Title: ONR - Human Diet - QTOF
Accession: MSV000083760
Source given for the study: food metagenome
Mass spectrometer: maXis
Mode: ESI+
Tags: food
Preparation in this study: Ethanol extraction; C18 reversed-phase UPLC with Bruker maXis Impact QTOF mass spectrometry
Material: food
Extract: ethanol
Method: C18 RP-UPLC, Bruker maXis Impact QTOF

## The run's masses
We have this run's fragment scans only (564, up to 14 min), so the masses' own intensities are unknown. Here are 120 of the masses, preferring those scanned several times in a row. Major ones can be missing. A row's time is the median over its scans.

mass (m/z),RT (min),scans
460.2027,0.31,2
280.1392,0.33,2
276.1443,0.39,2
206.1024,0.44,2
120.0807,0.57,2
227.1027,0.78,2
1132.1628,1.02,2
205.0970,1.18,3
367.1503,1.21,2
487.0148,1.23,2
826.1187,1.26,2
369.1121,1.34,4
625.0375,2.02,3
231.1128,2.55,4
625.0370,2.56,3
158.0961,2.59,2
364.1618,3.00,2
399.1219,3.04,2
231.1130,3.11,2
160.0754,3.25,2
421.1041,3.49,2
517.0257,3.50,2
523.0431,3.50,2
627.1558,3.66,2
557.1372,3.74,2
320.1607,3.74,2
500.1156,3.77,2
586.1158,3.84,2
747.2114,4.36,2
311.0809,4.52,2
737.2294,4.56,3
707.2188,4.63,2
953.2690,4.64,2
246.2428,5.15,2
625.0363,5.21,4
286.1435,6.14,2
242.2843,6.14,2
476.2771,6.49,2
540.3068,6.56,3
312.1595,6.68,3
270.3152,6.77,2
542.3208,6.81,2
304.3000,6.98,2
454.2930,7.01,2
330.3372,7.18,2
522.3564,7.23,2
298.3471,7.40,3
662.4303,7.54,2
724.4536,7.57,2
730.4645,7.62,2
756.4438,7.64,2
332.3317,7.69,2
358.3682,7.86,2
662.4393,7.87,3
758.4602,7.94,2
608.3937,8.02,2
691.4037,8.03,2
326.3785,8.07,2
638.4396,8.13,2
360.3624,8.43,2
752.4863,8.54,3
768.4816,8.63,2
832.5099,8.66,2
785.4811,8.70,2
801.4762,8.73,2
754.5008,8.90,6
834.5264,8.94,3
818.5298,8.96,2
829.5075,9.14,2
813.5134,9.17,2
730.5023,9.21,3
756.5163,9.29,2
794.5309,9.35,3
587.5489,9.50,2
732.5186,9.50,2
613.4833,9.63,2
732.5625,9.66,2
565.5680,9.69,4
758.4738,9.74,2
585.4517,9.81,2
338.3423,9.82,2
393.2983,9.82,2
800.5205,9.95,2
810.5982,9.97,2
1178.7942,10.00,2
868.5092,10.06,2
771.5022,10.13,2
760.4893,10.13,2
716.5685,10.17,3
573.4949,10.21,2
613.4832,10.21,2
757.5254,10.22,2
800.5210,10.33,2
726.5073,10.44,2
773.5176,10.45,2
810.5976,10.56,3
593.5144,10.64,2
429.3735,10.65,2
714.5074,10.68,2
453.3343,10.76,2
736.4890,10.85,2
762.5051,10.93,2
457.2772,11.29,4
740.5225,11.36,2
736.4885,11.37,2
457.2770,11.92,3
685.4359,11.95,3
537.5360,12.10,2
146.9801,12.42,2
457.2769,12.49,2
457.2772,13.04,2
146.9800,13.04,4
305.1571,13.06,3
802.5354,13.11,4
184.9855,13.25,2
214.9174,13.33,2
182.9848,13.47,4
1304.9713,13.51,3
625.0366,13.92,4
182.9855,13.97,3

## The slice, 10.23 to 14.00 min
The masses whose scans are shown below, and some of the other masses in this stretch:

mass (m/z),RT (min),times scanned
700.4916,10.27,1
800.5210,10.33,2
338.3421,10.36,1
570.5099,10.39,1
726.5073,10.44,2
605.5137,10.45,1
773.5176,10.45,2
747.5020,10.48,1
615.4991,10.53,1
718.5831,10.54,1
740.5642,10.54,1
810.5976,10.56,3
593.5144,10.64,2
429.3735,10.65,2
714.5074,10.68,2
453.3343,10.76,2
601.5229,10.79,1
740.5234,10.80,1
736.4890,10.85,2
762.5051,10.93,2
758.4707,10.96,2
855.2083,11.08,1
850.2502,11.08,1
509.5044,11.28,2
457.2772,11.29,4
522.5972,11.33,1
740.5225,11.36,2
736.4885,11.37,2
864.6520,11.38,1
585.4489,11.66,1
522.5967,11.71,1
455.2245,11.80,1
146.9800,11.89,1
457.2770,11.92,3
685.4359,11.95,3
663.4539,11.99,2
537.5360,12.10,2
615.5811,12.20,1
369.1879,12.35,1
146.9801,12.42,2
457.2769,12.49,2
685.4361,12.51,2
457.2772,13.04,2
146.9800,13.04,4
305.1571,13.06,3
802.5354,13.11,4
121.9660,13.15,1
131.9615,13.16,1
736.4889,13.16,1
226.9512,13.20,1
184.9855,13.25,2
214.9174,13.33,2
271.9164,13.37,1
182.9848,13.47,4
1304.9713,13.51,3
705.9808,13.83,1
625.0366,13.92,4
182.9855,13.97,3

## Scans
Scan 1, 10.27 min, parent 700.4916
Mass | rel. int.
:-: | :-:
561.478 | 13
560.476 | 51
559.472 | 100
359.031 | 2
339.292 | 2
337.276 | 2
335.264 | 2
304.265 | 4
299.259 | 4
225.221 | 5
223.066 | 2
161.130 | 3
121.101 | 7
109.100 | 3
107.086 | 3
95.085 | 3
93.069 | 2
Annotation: [M+H]+ of PE 33:3, C38H70NO8P (rule-based lipid annotation). Only the total of carbons and double bonds is known.
Annotated peaks: m/z 559.472 C36H63O4+ | m/z 225.221 C15H29O+ | m/z 121.101 C9H13+

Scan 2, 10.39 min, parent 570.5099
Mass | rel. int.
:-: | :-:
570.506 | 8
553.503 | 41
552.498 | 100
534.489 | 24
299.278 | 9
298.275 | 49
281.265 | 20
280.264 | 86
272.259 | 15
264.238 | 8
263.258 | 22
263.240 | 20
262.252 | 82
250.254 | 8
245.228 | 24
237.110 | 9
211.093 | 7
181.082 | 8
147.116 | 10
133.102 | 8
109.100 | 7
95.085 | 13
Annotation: C34H68NO5+; most likely C34H67NO5 as [M+H]+. No structure assigned.
Annotated peaks: m/z 570.506 C34H68NO5+ precursor | m/z 552.498 C34H66NO4+ (loss of H2O) | m/z 534.489 C34H64NO3+ (loss of 2 H2O) | m/z 298.275 C18H36NO2+ | m/z 280.264 C18H34NO+ | m/z 272.259 C16H34NO2+ | m/z 262.252 C18H32N+ | m/z 147.116 C11H15+ | m/z 133.102 C10H13+ | m/z 95.085 C7H11+

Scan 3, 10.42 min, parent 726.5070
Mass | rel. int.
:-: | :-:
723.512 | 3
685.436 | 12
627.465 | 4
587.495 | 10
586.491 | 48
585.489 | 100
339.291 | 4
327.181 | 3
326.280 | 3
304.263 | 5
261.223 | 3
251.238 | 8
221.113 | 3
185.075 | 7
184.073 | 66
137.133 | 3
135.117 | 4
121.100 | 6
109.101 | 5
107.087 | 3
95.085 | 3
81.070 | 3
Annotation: Ion formula C40H73NO8P+; adduct and structure open. Class: Glycerophospholipids.
Annotated peaks: m/z 304.263 C20H34NO+ | m/z 184.073 C5H15NO4P+ | m/z 135.117 C10H15+ | m/z 109.101 C8H13+

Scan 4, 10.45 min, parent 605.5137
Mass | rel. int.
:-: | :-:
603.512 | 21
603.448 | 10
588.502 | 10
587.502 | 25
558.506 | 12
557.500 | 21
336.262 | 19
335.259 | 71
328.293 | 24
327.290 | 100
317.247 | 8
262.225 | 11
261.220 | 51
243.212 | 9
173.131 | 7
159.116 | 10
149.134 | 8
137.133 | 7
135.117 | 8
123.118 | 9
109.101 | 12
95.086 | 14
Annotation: Ion formula C38H69O5+; adduct and structure open.

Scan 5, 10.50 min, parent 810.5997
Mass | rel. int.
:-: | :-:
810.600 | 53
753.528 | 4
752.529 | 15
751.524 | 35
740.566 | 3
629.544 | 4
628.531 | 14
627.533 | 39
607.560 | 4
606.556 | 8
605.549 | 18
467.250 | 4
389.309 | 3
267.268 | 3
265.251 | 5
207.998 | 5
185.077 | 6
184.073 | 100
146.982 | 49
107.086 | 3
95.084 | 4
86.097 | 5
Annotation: Ion formula C46H85NO8P+; adduct and structure open. This scan alone may not settle the call.
Annotated peaks: m/z 810.600 C46H85NO8P+ precursor | m/z 751.524 C43H76O8P+ (loss of C3H9N) | m/z 627.533 C41H71O4+ | m/z 606.556 C35H77NO4P+ | m/z 605.549 C39H73O4+ | m/z 184.073 C5H15NO4P+ | m/z 86.097 C5H12N+

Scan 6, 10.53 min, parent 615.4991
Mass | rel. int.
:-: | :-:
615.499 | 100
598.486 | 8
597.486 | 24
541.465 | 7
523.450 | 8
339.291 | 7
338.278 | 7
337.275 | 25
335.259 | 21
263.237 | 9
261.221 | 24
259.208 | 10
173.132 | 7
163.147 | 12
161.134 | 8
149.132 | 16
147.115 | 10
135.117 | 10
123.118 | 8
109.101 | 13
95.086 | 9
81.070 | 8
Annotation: Ion formula C39H67O5+; adduct and structure open.
Annotated peaks: m/z 615.499 C39H67O5+ precursor | m/z 597.486 C39H65O4+ (loss of H2O) | m/z 523.450 C36H59O2+ (loss of C3H8O3) | m/z 263.237 C18H31O+ | m/z 261.221 C18H29O+ | m/z 173.132 C13H17+ | m/z 163.147 C12H19+ | m/z 149.132 C11H17+ | m/z 135.117 C10H15+ | m/z 123.118 C9H15+ | m/z 109.101 C8H13+ | m/z 95.086 C7H11+ | m/z 81.070 C6H9+

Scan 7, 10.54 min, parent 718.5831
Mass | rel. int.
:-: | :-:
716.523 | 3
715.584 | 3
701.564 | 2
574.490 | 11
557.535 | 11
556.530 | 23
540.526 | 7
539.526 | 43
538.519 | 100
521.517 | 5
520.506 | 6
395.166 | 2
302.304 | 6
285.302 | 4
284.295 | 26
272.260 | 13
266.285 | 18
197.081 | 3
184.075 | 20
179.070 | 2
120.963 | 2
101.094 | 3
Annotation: Likely the lipid HexCer 34:0;O3 (C40H79NO9, [M+H]+).
Annotated peaks: m/z 556.530 C34H70NO4+ | m/z 538.519 C34H68NO3+ | m/z 302.304 C18H40NO2+ | m/z 284.295 C18H38NO+ | m/z 184.075 C12H10NO+

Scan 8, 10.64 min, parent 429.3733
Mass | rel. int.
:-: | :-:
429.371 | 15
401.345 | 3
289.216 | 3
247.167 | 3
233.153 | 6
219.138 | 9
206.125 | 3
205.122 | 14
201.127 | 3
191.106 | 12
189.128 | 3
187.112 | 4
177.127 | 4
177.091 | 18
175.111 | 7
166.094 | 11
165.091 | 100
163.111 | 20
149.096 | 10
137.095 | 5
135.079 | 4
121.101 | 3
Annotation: C29H49O2+; most likely C29H48O2 as [M+H]+. No structure assigned.
Annotated peaks: m/z 429.371 C29H49O2+ precursor | m/z 233.153 C15H21O2+ | m/z 219.138 C14H19O2+ | m/z 205.122 C13H17O2+ | m/z 191.106 C12H15O2+ | m/z 187.112 C13H15O+ | m/z 177.091 C11H13O2+ | m/z 175.111 C12H15O+ | m/z 165.091 C10H13O2+ | m/z 163.111 C11H15O+ | m/z 149.096 C10H13O+ | m/z 137.095 C9H13O+

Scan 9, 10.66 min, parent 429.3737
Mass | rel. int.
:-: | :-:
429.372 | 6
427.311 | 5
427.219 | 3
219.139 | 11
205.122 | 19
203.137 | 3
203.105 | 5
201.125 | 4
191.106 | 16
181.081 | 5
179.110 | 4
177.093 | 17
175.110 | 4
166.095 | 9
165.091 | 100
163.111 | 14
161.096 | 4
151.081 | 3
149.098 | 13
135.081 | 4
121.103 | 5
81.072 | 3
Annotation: Ion formula C29H49O2+; adduct and structure open. Class: Prenol lipids. This scan alone may not settle the call.
Annotated peaks: m/z 429.372 C29H49O2+ precursor | m/z 205.122 C13H17O2+ | m/z 191.106 C12H15O2+ | m/z 165.091 C10H13O2+ | m/z 163.111 C11H15O+

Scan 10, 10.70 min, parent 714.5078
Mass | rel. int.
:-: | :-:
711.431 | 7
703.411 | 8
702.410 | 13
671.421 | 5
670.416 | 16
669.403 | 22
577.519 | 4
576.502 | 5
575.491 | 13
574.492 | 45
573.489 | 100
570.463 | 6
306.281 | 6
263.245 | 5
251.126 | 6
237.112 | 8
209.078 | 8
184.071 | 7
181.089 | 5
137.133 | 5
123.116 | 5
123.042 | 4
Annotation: Ion formula C39H73NO8P+; adduct and structure open.

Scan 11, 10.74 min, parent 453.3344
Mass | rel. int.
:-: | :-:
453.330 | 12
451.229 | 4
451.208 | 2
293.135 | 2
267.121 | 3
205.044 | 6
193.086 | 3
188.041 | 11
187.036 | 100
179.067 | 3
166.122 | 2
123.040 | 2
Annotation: Best ion formula, uncertain: C28H46NaO3+.
Candidates for C28H46O3 [M+Na]+, with the chance of each: Cc1c(O)cc2c(c1C=O)OC(C)(CCCC(C)CCCC(C)CCCC(C)C)CC2 11% | Cc1cc(O)c(C=O)c2c1OC(C)(CCCC(C)CCCC(C)CCCC(C)C)CC2 10% | CC(=O)c1c(O)ccc2c1OC(C)(CCCC(C)CCCC(C)CCCC(C)C)CC2 6% | CC(=O)c1cc2c(cc1O)OC(C)(CCCC(C)CCCC(C)CCCC(C)C)CC2 4% | none of these 69%
Annotated peaks: m/z 453.330 C28H46NaO3+ precursor | m/z 187.036 C9H8NaO3+

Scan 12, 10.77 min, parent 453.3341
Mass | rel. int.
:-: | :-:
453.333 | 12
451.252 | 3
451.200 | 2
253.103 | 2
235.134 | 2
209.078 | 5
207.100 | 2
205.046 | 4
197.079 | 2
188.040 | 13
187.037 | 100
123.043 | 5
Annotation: Best ion formula, uncertain: C28H46NaO3+.
Candidates for C28H46O3 [M+Na]+, with the chance of each: Cc1c(O)cc2c(c1C=O)OC(C)(CCCC(C)CCCC(C)CCCC(C)C)CC2 11% | Cc1cc(O)c(C=O)c2c1OC(C)(CCCC(C)CCCC(C)CCCC(C)C)CC2 10% | CC(=O)c1c(O)ccc2c1OC(C)(CCCC(C)CCCC(C)CCCC(C)C)CC2 6% | CC(=O)c1cc2c(cc1O)OC(C)(CCCC(C)CCCC(C)CCCC(C)C)CC2 4% | none of these 69%
Annotated peaks: m/z 453.333 C28H46NaO3+ precursor | m/z 187.037 C9H8NaO3+ | m/z 123.043 C7H7O2+

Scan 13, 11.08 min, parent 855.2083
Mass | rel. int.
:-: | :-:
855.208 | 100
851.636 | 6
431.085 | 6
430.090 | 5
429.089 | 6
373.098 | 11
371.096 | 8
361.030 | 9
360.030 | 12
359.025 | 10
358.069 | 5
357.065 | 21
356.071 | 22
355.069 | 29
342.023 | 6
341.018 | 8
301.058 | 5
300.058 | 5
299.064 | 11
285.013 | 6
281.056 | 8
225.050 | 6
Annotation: Reads as siloxane background ion. This scan alone may not settle the call.

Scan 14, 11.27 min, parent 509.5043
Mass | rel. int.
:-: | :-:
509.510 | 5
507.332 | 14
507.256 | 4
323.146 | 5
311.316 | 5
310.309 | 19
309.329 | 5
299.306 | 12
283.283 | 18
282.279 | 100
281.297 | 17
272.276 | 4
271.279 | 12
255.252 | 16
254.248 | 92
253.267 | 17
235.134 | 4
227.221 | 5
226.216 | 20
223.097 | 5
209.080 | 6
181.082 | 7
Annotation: Best ion formula, uncertain: C32H65N2O2+. This scan alone may not settle the call.
Annotated peaks: m/z 299.306 C18H39N2O+ | m/z 282.279 C18H36NO+ | m/z 254.248 C16H32NO+ | m/z 226.216 C14H28NO+

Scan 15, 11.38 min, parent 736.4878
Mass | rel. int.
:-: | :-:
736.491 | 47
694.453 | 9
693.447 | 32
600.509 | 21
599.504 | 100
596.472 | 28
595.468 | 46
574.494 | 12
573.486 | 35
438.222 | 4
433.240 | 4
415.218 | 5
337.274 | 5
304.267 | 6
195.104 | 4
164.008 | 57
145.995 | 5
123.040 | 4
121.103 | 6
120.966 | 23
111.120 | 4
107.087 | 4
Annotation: C39H72NNaO8P+; most likely C39H72NO8P as [M+Na]+. No structure assigned.
Annotated peaks: m/z 736.491 C39H72NNaO8P+ precursor | m/z 693.447 C37H67NaO8P+ (loss of C2H5N) | m/z 595.468 C37H64NaO4+ | m/z 438.222 C17H38NNaO8P+ | m/z 337.274 C21H37O3+ | m/z 164.008 C2H8NNaO4P+

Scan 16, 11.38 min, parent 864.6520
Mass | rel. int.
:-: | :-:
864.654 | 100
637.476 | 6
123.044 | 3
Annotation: Tentatively the lipid HexCer 42:2;O4 (C48H91NO10, [M+Na]+). Another ion of the same compound would help confirm this.
Annotated peaks: m/z 864.654 C48H91NNaO10+ precursor | m/z 123.044 C7H7O2+

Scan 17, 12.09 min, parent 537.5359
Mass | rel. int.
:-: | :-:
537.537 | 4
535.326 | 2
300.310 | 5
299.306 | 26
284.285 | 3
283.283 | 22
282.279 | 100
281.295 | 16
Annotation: Tentatively N-[2-(hexadecanoylamino)ethyl]hexadecanamide, CCCCCCCCCCCCCCCC(=O)NCCNC(=O)CCCCCCCCCCCCCCC or a related isomer (C34H68N2O2, [M+H]+).
Annotated peaks: m/z 537.537 C34H69N2O2+ precursor | m/z 299.306 C18H39N2O+ | m/z 282.279 C18H36NO+ | m/z 281.295 C18H37N2+

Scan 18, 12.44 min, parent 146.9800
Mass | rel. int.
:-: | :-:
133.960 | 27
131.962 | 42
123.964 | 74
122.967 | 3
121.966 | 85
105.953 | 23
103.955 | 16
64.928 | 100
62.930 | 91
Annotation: Reads as inorganic or metal-containing ion.

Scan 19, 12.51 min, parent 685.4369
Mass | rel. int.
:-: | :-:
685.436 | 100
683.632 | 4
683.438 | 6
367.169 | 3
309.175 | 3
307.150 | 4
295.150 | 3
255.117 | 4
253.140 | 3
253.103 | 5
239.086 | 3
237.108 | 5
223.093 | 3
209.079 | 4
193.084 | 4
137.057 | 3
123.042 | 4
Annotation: Reads as siloxane background ion. This scan alone may not settle the call.

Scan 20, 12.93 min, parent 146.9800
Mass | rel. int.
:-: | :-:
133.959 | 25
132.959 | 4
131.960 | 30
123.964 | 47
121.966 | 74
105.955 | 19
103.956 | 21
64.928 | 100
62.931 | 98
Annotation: Reads as inorganic or metal-containing ion.

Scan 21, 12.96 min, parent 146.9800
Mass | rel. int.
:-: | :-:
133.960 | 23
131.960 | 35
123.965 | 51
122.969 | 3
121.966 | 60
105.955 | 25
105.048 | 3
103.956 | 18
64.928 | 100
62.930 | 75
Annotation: Reads as inorganic or metal-containing ion.

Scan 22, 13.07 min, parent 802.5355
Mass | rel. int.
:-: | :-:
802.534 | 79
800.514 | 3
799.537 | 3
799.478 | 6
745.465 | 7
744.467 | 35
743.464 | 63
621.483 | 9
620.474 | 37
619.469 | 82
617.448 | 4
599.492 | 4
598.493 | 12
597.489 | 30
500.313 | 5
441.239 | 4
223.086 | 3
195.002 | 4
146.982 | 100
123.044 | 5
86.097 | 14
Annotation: C44H78NNaO8P+; most likely C44H78NO8P as [M+Na]+. No structure assigned.
Annotated peaks: m/z 802.534 C44H78NNaO8P+ precursor | m/z 744.467 C41H70NaO8P+• | m/z 743.464 C41H69NaO8P+ (loss of C3H9N) | m/z 597.489 C39H65O4+ | m/z 500.313 C26H47NO6P+ | m/z 195.002 C3H9NaO6P+ | m/z 146.982 C2H5NaO4P+ | m/z 123.044 C7H7O2+ | m/z 86.097 C5H12N+

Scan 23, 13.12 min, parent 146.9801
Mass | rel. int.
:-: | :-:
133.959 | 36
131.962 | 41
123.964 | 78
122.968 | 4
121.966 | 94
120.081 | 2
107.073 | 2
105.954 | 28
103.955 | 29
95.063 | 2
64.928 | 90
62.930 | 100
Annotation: Reads as inorganic or metal-containing ion.

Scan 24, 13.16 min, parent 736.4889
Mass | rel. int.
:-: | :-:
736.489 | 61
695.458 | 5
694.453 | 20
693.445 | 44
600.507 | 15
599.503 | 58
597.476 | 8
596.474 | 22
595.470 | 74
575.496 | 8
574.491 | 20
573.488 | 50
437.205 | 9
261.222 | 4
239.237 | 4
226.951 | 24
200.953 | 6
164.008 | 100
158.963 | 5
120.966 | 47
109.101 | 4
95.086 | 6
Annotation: C39H72NNaO8P+; most likely C39H72NO8P as [M+Na]+. No structure assigned. Class: Glycerophospholipids.
Annotated peaks: m/z 736.489 C39H72NNaO8P+ precursor | m/z 694.453 C37H68NaO8P+• | m/z 693.445 C37H67NaO8P+ (loss of C2H5N) | m/z 573.488 C37H65O4+ | m/z 437.205 C21H35NaO6P+ | m/z 261.222 C18H29O+ | m/z 164.008 C2H8NNaO4P+ | m/z 109.101 C8H13+ | m/z 95.086 C7H11+

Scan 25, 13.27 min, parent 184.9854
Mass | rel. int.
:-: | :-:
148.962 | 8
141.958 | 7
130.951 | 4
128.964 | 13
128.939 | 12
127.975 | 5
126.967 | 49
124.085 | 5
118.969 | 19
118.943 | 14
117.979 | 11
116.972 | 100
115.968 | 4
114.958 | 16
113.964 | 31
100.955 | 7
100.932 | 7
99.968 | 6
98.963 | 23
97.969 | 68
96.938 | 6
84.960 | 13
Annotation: Reads as inorganic or metal-containing ion.

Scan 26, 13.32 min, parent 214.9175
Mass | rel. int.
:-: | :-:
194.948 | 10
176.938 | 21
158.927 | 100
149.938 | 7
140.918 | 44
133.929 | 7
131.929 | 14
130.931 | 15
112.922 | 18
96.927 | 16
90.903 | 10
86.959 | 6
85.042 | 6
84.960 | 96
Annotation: Reads as inorganic or metal-containing ion.

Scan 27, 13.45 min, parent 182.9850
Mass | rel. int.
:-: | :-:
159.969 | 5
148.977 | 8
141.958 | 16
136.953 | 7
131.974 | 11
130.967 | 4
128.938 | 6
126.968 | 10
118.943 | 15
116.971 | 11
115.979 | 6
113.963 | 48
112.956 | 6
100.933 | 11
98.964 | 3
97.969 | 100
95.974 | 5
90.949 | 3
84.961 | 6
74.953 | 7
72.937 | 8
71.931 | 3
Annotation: Reads as inorganic or metal-containing ion.

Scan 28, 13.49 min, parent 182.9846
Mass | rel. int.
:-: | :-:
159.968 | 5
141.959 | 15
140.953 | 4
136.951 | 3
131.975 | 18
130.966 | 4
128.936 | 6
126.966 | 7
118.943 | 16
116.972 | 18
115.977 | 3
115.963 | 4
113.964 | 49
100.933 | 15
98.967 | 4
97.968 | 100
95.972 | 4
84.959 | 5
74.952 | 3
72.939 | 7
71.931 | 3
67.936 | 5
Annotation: Reads as inorganic or metal-containing ion.

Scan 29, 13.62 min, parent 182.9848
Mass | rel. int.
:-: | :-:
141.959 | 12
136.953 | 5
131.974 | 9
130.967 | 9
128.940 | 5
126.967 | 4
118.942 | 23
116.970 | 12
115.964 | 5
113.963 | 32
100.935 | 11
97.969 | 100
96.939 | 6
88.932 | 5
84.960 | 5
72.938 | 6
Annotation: Reads as inorganic or metal-containing ion.

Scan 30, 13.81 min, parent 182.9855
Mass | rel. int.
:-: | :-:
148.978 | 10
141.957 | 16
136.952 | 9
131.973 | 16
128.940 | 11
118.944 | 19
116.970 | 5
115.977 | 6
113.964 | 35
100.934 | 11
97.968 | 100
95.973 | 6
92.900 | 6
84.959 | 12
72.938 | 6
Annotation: Reads as inorganic or metal-containing ion.

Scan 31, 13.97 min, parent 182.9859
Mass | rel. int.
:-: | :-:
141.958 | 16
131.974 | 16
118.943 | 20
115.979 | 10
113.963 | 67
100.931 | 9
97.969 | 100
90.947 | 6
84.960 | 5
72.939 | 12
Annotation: Reads as inorganic or metal-containing ion.

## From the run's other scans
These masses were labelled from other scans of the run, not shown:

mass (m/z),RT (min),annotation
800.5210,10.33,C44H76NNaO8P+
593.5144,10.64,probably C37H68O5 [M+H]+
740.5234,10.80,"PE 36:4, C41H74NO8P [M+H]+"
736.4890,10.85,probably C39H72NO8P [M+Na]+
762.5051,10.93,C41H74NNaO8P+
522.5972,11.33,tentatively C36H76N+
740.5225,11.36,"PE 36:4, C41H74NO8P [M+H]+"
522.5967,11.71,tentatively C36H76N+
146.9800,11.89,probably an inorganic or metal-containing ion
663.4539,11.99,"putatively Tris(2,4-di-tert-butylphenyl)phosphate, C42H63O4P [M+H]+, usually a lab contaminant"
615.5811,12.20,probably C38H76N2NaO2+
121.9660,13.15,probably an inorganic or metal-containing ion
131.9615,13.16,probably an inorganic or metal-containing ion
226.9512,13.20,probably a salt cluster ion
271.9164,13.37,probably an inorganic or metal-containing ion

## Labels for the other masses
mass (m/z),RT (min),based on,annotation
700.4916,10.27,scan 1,"PE 33:3, C38H70NO8P [M+H]+"
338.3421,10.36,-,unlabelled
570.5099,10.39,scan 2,probably C34H67NO5 [M+H]+
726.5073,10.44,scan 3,C40H73NO8P+
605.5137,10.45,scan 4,probably C38H69O5+
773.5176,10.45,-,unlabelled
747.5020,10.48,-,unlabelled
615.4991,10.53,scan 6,C39H67O5+
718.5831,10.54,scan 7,"likely HexCer 34:0;O3, C40H79NO9 [M+H]+"
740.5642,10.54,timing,probably [M+Na]+ of the molecule that gives 718.5831 (likely HexCer 34:0;O3)
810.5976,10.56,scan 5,probably C46H85NO8P+
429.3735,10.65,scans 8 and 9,probably C29H48O2 [M+H]+
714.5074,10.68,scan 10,probably C39H73NO8P+
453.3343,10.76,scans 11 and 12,tentatively C28H46NaO3+
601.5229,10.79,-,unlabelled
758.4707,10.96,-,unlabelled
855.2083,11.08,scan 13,probably a siloxane background ion
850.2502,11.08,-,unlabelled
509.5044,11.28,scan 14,tentatively C32H65N2O2+
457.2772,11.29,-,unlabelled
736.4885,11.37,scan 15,probably C39H72NO8P [M+Na]+
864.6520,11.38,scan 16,"tentatively HexCer 42:2;O4, C48H91NO10 [M+Na]+"
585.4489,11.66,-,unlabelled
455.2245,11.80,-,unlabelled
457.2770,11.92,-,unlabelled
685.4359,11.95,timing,"probably [M+Na]+ of the molecule that gives 663.4539 (putatively Tris(2,4-di-tert-butylphenyl)phosphate), usually a lab contaminant"
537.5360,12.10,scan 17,"tentatively N-[2-(hexadecanoylamino)ethyl]hexadecanamide or an isomer, C34H68N2O2 [M+H]+, usually a lab contaminant"
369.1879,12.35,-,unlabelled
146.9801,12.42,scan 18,probably an inorganic or metal-containing ion
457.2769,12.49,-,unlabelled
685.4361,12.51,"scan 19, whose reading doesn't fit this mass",unlabelled
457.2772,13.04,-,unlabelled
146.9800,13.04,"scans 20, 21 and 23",probably an inorganic or metal-containing ion
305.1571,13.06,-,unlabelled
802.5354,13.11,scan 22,probably C44H78NO8P [M+Na]+
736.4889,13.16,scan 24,probably C39H72NO8P [M+Na]+
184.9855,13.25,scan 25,probably an inorganic or metal-containing ion
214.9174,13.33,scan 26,probably an inorganic or metal-containing ion
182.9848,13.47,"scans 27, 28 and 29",probably an inorganic or metal-containing ion
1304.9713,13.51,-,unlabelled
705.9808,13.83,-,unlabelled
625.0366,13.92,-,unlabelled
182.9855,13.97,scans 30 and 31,probably an inorganic or metal-containing ion

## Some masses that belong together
- At 10.54 min, 2 masses probably come from one molecule, likely HexCer 34:0;O3 (C40H79NO9): 718.5831 [M+H]+ and 740.5642 [M+Na]+.
- At 11.99 min, 2 masses probably come from one molecule, putatively Tris(2,4-di-tert-butylphenyl)phosphate (C42H63O4P), usually a lab contaminant: 663.4539 [M+H]+ and 685.4359 [M+Na]+.